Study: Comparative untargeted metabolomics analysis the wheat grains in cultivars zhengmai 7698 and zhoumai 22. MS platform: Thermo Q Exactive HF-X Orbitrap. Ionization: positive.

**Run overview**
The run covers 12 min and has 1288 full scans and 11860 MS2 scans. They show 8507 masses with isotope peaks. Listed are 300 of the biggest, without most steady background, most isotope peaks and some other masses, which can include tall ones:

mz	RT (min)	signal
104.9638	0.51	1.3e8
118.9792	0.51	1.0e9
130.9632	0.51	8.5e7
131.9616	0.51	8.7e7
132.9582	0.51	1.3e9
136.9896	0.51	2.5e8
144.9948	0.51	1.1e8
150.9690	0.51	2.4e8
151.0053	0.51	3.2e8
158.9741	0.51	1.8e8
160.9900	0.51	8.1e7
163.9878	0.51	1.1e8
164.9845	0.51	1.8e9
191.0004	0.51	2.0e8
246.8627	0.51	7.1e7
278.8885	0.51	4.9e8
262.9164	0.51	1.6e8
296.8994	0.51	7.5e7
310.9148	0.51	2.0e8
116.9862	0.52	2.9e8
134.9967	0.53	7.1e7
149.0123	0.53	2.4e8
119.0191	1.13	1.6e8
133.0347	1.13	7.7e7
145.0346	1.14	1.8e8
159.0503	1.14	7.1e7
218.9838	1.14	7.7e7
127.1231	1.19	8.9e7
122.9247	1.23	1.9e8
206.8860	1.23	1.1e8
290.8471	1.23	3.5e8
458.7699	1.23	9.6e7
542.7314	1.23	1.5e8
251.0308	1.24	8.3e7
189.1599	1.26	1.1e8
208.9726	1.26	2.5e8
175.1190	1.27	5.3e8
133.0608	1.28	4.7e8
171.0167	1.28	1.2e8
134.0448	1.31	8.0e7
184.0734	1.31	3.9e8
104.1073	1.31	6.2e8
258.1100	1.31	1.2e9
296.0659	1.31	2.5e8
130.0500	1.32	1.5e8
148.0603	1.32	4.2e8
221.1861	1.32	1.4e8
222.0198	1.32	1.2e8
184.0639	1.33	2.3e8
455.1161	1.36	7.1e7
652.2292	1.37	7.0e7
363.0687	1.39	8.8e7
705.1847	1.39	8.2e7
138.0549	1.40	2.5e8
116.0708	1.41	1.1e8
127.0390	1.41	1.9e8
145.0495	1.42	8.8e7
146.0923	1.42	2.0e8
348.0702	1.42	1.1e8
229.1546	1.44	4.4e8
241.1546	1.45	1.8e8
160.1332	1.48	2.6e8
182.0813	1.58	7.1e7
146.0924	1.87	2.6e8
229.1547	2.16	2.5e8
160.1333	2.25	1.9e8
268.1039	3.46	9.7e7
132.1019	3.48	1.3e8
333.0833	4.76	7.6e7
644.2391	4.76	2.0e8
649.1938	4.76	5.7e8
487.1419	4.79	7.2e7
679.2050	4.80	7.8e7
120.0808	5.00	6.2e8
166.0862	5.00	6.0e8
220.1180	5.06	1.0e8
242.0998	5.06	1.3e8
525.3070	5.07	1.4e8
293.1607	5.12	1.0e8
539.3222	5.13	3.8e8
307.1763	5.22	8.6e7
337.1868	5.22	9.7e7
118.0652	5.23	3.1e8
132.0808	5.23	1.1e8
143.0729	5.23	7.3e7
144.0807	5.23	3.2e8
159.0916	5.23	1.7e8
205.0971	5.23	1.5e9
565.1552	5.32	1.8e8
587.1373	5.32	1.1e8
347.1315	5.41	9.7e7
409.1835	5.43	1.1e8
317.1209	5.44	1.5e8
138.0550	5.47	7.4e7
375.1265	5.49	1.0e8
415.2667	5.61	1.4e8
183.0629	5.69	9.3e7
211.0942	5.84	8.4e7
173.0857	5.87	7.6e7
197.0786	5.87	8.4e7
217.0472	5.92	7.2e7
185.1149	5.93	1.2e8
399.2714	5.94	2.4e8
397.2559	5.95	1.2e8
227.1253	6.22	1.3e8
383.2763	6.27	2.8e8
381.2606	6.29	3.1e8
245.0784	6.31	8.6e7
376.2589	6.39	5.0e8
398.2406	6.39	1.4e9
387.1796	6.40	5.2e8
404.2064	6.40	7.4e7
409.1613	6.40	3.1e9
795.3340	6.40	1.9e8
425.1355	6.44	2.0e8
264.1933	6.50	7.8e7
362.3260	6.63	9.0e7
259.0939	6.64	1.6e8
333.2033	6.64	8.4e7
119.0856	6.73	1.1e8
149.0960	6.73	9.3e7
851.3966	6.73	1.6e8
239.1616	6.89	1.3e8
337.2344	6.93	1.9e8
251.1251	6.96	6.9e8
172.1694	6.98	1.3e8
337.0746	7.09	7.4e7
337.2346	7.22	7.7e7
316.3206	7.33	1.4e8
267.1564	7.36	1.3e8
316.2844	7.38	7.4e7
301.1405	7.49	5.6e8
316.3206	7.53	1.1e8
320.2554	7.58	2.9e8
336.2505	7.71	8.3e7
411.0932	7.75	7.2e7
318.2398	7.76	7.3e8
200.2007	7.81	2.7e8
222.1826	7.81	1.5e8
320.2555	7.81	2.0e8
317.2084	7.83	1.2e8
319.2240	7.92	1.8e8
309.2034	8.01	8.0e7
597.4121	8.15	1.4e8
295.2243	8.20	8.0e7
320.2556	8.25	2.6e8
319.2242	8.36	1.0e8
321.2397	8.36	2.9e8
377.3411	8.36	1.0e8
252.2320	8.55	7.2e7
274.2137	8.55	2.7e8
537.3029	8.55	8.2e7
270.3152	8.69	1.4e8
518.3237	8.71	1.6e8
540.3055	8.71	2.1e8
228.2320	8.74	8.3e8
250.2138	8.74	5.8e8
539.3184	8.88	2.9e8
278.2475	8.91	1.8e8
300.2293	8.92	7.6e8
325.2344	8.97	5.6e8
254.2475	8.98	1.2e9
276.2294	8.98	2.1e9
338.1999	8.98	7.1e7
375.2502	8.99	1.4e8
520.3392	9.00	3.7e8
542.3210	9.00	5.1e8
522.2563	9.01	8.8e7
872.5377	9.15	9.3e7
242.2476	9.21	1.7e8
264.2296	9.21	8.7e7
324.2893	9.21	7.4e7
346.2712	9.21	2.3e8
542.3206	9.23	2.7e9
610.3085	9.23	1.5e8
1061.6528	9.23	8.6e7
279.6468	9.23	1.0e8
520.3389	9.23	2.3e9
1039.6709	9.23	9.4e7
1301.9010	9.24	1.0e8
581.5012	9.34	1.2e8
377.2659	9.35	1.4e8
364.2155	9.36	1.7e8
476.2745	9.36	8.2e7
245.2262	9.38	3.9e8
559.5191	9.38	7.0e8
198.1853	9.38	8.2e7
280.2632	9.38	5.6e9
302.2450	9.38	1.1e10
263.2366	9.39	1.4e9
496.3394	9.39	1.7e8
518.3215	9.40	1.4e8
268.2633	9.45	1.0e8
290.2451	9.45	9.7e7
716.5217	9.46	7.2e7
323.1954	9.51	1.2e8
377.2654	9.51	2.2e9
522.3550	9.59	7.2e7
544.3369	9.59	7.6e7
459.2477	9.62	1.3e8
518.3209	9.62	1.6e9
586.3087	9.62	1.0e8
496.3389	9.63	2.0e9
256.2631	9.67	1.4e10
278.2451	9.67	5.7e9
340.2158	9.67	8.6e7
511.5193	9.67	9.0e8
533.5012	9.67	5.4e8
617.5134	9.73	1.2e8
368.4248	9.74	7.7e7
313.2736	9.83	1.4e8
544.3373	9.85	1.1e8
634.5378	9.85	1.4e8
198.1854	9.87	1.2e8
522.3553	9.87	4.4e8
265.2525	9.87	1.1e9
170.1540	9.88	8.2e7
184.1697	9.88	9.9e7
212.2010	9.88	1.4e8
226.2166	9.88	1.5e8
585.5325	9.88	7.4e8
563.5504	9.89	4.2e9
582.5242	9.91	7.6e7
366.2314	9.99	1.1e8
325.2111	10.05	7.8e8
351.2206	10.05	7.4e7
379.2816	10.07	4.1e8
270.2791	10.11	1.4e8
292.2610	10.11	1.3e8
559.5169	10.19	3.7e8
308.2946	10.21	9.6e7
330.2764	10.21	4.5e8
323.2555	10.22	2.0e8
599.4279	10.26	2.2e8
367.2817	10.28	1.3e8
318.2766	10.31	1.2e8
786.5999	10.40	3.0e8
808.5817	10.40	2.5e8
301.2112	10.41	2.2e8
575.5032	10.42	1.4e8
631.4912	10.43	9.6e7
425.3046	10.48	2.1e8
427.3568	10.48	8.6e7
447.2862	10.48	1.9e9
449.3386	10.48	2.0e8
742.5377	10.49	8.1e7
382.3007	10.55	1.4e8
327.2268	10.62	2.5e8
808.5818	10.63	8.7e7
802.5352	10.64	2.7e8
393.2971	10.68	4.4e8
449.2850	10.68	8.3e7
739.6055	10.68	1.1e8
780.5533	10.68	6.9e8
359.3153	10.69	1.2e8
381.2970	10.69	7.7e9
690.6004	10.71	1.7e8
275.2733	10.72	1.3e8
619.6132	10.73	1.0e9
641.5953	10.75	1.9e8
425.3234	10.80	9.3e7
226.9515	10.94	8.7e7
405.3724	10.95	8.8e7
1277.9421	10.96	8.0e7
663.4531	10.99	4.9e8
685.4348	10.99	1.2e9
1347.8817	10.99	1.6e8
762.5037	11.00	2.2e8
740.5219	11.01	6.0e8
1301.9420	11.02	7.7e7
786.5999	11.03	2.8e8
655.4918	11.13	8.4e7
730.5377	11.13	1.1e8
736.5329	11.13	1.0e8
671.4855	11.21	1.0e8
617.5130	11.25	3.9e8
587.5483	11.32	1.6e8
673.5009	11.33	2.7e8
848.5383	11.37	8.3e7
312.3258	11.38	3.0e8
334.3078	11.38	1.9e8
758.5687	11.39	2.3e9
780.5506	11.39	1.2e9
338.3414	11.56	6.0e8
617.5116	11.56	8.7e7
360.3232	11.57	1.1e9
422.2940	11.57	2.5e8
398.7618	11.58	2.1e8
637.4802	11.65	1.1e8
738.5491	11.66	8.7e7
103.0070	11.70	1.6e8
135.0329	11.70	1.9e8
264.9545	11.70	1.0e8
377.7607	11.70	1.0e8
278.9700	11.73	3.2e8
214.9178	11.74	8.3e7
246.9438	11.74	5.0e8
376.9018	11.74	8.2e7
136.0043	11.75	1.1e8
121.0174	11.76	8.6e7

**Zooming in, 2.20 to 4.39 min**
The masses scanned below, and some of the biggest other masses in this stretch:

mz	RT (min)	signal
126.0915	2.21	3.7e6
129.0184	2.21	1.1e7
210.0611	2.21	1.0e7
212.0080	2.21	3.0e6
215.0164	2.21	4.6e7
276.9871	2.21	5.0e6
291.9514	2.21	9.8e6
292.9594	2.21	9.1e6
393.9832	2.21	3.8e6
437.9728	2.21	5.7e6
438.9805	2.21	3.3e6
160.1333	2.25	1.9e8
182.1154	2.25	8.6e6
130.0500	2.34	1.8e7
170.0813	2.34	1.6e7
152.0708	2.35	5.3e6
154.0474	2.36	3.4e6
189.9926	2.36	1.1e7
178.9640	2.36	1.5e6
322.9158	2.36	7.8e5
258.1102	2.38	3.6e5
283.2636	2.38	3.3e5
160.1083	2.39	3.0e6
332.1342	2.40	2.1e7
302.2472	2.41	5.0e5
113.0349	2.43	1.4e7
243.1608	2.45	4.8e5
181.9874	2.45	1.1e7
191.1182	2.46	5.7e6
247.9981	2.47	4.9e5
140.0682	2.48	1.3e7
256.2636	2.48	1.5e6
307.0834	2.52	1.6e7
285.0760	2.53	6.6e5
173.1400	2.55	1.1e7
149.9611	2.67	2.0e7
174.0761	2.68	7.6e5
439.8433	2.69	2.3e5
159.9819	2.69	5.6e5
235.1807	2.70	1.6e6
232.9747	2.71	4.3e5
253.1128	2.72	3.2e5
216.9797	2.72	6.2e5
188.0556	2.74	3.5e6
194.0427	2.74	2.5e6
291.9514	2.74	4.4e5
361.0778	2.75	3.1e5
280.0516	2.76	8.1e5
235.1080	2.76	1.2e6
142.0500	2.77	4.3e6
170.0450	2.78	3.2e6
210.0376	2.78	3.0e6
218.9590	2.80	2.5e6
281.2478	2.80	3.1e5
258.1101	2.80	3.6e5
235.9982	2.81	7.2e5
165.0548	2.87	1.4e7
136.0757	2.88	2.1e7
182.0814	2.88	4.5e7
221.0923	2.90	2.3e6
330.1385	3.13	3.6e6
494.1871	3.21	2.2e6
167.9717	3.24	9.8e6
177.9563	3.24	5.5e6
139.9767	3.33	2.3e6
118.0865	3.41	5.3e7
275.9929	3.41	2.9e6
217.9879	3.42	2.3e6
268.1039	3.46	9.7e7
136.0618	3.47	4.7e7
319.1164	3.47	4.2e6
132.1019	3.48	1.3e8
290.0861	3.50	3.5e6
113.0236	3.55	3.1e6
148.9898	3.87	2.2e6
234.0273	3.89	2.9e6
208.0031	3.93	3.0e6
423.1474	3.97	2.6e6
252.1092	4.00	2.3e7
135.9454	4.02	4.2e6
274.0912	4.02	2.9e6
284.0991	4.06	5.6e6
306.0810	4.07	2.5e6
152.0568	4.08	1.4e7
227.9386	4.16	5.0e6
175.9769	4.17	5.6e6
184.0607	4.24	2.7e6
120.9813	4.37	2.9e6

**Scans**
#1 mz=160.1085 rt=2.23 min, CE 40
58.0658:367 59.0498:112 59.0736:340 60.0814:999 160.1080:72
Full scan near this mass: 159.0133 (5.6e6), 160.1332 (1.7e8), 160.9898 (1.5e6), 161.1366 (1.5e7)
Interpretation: The ion is C6H14N3O2+. Estimated probability 0.99.
Assigned peaks:
m/z 58.0658 C3H8N+
m/z 59.0498 C3H7O+
m/z 60.0814 C3H10N+
m/z 160.1080 precursor

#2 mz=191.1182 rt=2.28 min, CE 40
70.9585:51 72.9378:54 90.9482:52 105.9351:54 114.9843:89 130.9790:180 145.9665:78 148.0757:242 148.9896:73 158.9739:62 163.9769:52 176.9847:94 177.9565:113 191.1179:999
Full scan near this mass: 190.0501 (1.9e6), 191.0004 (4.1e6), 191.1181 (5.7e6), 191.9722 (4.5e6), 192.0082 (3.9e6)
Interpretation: Likely inorganic or metal-containing ion. Estimated probability 0.80. The spectrum may be mixed.

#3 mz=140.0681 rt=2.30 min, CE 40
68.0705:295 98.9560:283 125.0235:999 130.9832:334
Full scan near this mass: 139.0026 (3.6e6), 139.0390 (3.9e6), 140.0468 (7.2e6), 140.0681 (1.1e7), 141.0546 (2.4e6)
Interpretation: Ion formula probably C5H11NNaO2+. May be an in-source fragment. Some main peaks are unassigned, so the spectrum may be mixed.

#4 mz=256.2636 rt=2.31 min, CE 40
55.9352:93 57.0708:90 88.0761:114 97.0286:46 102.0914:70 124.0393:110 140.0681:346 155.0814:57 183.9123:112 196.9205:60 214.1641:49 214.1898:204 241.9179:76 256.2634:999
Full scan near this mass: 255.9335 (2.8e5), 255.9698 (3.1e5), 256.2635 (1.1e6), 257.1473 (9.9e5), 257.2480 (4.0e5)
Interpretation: C16H34NO+; most likely C16H33NO as [M+H]+. No structure assigned.

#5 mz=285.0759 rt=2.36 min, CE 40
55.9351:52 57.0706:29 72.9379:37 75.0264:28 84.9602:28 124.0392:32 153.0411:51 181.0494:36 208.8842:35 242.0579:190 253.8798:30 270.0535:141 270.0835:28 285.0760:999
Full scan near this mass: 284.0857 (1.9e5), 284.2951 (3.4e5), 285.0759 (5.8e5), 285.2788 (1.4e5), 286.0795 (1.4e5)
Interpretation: Tentatively Acacetin, COc1ccc(-c2cc(=O)c3c(O)cc(O)cc3o2)cc1 or a related isomer (C16H12O5, [M+H]+).

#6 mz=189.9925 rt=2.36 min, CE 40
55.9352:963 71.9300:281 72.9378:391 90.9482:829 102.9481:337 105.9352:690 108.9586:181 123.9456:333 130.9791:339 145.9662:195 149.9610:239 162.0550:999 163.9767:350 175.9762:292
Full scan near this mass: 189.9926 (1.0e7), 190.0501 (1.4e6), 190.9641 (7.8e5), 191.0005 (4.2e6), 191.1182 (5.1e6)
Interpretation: Likely inorganic or metal-containing ion. Estimated probability 0.80.

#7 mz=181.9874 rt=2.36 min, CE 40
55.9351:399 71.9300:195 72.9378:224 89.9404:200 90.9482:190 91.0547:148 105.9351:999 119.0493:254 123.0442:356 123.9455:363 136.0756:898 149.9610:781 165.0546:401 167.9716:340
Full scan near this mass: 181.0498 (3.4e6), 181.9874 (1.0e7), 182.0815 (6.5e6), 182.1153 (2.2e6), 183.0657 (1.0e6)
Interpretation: Likely inorganic or metal-containing ion. Estimated probability 0.80.

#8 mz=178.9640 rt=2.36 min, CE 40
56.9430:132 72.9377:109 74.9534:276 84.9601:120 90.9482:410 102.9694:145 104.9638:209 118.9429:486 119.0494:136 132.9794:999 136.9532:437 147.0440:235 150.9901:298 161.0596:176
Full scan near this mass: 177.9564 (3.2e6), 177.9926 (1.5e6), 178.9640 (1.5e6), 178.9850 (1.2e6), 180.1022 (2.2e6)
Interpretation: Likely inorganic or metal-containing ion. Estimated probability 0.80. The spectrum may be mixed.

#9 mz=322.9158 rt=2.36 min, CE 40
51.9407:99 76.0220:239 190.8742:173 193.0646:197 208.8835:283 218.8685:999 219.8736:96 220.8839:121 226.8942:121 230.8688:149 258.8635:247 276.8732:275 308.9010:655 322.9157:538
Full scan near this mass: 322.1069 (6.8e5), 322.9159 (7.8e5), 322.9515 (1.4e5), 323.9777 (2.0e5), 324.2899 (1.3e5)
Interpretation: Likely inorganic or metal-containing ion. Estimated probability 0.80.

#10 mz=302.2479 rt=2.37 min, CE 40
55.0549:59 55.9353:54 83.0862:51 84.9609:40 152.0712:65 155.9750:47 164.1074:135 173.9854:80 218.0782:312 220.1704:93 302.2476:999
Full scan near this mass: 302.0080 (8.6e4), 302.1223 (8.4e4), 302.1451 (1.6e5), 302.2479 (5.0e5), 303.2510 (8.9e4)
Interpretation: Ion formula probably C20H32NO+. A better scan would help confirm this.

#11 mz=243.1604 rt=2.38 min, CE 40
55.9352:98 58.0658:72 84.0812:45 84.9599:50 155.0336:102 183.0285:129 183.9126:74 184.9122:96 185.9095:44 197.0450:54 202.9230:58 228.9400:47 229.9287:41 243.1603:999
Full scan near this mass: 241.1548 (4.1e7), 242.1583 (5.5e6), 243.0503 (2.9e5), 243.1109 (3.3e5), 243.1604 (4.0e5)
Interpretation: By mass alone: 84.0812 C5H10N+, 58.0658 C3H8N+. The spectrum may be mixed.

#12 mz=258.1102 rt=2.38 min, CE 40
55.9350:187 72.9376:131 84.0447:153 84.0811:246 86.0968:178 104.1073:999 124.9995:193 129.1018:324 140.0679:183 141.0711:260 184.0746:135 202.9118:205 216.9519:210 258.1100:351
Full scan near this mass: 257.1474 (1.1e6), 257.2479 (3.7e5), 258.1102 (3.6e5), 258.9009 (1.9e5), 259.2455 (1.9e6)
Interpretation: Ion formula probably C8H21NO6P+. Estimated probability 0.89. Likely class: Glycerophospholipids. The spectrum may be mixed.
Assigned peaks:
m/z 84.0447 C4H6NO+
m/z 84.0811 C5H10N+
m/z 86.0968 C5H12N+
m/z 104.1073 C5H14NO+
m/z 124.9995 C2H6O4P+
m/z 184.0746 C5H15NO4P+ (C3H6O2 lost)
m/z 258.1100 precursor

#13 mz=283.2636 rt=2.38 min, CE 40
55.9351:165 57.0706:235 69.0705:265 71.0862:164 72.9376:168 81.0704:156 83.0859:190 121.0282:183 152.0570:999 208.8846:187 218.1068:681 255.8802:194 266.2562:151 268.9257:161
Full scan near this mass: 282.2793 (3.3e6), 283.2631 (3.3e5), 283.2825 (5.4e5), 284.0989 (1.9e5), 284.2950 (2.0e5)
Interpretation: Ion formula probably C18H35O2+. A better scan would help confirm this. The spectrum may be mixed.

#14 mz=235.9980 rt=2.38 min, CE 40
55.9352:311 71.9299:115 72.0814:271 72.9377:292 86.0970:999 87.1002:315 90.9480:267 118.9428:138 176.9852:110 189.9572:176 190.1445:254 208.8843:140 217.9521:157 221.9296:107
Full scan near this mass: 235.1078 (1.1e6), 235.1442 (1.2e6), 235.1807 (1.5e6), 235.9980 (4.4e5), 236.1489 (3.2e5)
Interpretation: Likely inorganic or metal-containing ion. Estimated probability 0.80. The spectrum may be mixed.

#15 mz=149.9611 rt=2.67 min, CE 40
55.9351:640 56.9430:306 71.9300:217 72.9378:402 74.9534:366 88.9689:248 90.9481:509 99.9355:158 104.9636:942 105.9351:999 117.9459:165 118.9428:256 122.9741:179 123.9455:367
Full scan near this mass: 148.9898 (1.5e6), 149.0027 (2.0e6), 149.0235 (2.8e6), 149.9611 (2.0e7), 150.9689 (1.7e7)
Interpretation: Likely inorganic or metal-containing ion. Estimated probability 0.80.

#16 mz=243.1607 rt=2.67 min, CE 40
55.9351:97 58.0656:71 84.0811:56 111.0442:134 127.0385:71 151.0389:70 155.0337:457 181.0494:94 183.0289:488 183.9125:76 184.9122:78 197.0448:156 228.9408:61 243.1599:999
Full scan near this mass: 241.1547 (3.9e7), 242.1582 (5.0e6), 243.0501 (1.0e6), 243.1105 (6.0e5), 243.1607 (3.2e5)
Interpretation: By mass alone: 111.0442 C6H7O2+, 84.0811 C5H10N+, 58.0656 C3H8N+. The spectrum may be mixed.

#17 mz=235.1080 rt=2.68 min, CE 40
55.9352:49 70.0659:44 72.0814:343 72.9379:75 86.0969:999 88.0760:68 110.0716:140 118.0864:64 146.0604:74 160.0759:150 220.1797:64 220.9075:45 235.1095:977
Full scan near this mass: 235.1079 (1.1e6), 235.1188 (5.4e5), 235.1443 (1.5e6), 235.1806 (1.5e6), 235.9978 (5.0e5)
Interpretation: Ion formula probably C12H15N2O3+. A better scan would help confirm this. The spectrum may be mixed.

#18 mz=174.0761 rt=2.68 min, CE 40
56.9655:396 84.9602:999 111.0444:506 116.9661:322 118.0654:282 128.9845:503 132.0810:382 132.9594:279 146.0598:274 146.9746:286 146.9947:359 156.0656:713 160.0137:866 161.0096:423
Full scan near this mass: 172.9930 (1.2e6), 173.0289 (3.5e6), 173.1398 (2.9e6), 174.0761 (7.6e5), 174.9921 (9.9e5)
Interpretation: Ion formula probably C7H12NO4+. This spectrum alone may not be enough to confirm it. The spectrum may be mixed.

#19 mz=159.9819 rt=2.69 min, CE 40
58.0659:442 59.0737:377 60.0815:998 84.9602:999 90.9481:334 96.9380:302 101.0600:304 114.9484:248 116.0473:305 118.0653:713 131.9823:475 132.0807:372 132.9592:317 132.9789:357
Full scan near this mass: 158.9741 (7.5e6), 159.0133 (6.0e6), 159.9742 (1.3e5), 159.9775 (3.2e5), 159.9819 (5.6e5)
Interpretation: Not annotated. The spectrum may be mixed.

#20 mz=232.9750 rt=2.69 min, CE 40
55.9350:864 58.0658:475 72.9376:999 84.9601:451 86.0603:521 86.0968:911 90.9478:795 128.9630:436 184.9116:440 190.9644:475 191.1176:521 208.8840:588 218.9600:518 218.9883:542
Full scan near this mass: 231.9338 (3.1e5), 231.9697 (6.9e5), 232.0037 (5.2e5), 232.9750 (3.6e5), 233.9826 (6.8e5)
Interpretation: Likely inorganic or metal-containing ion. Estimated probability 0.65. The spectrum may be mixed.

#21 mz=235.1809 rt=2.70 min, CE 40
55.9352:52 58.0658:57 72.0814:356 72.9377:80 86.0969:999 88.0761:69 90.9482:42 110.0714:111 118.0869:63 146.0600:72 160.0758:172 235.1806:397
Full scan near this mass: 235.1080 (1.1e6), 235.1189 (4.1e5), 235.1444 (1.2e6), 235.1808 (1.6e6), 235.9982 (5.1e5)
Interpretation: C14H23N2O+; most likely C14H22N2O as [M+H]+. No structure assigned. Estimated probability 0.93. Likely class: Benzene and substituted derivatives.
Assigned peaks:
m/z 58.0658 C3H8N+
m/z 72.0814 C4H10N+
m/z 86.0969 C5H12N+
m/z 88.0761 C4H10NO+
m/z 235.1806 precursor

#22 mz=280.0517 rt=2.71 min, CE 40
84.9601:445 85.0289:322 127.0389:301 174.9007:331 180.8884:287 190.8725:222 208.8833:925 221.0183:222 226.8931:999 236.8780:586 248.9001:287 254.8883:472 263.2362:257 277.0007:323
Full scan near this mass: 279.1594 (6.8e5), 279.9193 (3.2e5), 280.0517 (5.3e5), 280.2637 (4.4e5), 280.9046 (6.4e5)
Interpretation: No annotation. The spectrum may be mixed.

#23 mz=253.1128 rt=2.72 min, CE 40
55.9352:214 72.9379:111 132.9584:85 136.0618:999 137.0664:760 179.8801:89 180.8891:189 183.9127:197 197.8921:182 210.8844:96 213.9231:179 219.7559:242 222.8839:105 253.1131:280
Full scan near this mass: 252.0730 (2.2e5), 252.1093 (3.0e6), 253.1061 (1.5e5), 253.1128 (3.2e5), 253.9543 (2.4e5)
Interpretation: Ion formula probably C10H14N5O3+. What was isolated is the M+1 isotope of that ion. Estimated probability 0.89. The spectrum may be mixed.

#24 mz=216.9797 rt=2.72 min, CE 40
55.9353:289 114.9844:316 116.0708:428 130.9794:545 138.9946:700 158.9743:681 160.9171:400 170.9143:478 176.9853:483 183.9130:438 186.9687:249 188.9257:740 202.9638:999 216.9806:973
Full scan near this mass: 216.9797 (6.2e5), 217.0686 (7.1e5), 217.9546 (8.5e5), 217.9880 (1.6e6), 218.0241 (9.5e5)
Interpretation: Likely inorganic or metal-containing ion. Estimated probability 0.80. The spectrum may be mixed.

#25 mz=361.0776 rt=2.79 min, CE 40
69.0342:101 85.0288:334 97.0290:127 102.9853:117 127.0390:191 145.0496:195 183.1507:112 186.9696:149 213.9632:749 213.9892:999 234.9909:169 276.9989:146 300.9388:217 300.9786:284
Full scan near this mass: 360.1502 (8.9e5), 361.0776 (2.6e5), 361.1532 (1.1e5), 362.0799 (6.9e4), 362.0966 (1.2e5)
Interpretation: By mass alone: 97.0290 C5H5O2+, 85.0288 C4H5O2+, 69.0342 C4H5O+.

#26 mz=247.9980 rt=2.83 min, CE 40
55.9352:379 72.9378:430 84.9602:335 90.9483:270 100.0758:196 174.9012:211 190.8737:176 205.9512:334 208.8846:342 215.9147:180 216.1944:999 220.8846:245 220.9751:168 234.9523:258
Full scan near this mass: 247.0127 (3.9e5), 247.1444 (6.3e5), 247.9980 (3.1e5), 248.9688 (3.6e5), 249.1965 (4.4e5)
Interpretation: Likely inorganic or metal-containing ion. Estimated probability 0.65. The spectrum may be mixed.

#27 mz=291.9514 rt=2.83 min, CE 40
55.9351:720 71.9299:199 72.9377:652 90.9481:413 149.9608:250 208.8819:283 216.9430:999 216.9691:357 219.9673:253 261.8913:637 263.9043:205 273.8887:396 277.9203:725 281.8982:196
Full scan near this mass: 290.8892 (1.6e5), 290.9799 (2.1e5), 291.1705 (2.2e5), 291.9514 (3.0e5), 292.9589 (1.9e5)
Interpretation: Likely inorganic or metal-containing ion. Estimated probability 0.65.

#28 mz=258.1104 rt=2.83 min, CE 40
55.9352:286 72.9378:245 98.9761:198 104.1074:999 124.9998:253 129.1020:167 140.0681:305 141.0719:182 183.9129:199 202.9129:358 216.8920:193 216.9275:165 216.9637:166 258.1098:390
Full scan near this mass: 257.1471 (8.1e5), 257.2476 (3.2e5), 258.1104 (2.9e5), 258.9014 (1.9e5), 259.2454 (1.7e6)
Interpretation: The ion is C8H21NO6P+. Some main peaks are unassigned, so the spectrum may be mixed. The spectrum may be mixed.

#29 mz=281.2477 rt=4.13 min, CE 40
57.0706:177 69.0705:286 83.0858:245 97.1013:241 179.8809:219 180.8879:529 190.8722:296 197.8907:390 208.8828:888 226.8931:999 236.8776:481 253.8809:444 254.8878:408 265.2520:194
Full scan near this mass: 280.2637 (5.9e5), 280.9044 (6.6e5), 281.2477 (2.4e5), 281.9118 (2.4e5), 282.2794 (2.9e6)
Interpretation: Ion formula probably C18H33O2+. This spectrum alone may not be enough to confirm it. Some main peaks are unassigned, so the spectrum may be mixed. The spectrum may be mixed.

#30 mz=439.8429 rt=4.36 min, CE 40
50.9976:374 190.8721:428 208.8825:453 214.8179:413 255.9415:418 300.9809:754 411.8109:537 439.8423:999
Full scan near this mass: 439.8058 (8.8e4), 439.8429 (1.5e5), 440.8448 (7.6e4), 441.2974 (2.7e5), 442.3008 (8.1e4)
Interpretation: Likely inorganic or metal-containing ion. Estimated probability 0.65.

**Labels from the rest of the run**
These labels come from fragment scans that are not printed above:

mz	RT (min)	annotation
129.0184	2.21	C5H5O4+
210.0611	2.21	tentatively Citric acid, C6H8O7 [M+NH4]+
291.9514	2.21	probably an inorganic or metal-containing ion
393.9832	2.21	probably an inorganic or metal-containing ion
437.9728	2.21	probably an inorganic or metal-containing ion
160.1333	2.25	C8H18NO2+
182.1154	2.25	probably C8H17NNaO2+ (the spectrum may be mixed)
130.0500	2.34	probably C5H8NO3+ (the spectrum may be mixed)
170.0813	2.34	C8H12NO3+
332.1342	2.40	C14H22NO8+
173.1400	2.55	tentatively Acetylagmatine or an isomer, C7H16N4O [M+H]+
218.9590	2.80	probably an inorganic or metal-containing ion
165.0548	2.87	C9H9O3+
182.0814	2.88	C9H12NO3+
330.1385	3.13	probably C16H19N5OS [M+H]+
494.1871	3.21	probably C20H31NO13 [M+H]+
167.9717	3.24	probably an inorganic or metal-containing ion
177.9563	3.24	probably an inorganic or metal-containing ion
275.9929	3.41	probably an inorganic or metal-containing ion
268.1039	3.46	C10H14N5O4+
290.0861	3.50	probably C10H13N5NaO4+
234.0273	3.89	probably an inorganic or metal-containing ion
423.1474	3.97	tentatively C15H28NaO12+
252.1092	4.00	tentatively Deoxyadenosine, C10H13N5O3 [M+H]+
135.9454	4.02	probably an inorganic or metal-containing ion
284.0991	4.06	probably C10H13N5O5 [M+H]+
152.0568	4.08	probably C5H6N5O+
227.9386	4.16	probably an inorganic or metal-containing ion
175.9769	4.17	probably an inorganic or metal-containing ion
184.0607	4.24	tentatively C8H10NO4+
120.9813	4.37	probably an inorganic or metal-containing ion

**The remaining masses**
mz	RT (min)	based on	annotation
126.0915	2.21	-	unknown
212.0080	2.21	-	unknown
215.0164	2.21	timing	probably [M+Na]+ of the molecule that gives 210.0611 (tentatively Citric acid)
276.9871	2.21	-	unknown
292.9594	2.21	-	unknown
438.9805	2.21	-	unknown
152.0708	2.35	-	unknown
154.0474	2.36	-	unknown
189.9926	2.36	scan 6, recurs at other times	probably an inorganic or metal-containing ion (perhaps background, or a peak's tail)
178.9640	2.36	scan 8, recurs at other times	probably an inorganic or metal-containing ion (perhaps background, or a peak's tail)
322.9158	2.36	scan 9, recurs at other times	probably an inorganic or metal-containing ion (perhaps background, or a peak's tail)
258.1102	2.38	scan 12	tentatively C8H21NO6P+ (the spectrum may be mixed)
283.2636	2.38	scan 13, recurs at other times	tentatively C18H35O2+ (the spectrum may be mixed) (perhaps background, or a peak's tail)
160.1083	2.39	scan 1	C6H14N3O2+
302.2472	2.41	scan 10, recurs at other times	tentatively C20H32NO+ (perhaps background, or a peak's tail)
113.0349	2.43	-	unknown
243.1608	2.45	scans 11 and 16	unknown
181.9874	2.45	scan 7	probably an inorganic or metal-containing ion
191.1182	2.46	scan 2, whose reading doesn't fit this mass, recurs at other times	unknown (perhaps background, or a peak's tail)
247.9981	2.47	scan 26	probably an inorganic or metal-containing ion
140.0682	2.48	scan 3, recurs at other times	tentatively C5H11NNaO2+ (the spectrum may be mixed) (perhaps background, or a peak's tail)
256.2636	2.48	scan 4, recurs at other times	probably C16H33NO [M+H]+ (perhaps background, or a peak's tail)
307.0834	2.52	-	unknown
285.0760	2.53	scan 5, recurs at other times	tentatively Acacetin or an isomer, C16H12O5 [M+H]+ (perhaps background, or a peak's tail)
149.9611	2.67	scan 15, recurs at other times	probably an inorganic or metal-containing ion (perhaps background, or a peak's tail)
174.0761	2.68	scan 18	tentatively C7H12NO4+ (the spectrum may be mixed)
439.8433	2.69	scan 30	probably an inorganic or metal-containing ion
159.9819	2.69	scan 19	unknown
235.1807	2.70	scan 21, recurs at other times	probably C14H22N2O [M+H]+ (perhaps background, or a peak's tail)
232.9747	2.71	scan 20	probably an inorganic or metal-containing ion
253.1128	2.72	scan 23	perhaps an isotope peak of C10H14N5O3+
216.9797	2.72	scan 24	probably an inorganic or metal-containing ion
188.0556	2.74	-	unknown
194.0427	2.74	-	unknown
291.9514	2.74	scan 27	probably an inorganic or metal-containing ion
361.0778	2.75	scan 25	unknown
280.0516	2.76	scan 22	unknown
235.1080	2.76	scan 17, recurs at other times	tentatively C12H15N2O3+ (the spectrum may be mixed) (perhaps background, or a peak's tail)
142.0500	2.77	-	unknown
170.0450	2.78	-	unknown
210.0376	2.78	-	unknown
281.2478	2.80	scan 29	tentatively C18H33O2+ (the spectrum may be mixed)
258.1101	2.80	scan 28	probably C8H21NO6P+ (the spectrum may be mixed)
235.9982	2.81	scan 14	probably an inorganic or metal-containing ion
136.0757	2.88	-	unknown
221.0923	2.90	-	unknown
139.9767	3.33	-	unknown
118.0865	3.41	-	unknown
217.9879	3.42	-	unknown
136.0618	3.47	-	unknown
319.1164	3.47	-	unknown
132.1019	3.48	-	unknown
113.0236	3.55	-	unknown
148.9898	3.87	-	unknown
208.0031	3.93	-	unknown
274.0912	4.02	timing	probably [M+Na]+ of the molecule that gives 252.1092 (tentatively Deoxyadenosine)
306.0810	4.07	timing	probably [M+Na]+ of the molecule that gives 284.0991 (C10H13N5O5)

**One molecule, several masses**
- At 2.21 min, 2 masses probably come from one molecule, tentatively Citric acid (C6H8O7): 210.0611 [M+NH4]+ and 215.0164 [M+Na]+.
- At 4.00 min, 2 masses probably come from one molecule, tentatively Deoxyadenosine (C10H13N5O3): 252.1092 [M+H]+ and 274.0912 [M+Na]+.
- At 4.06 min, 2 masses probably come from one molecule, C10H13N5O5: 284.0991 [M+H]+ and 306.0810 [M+Na]+.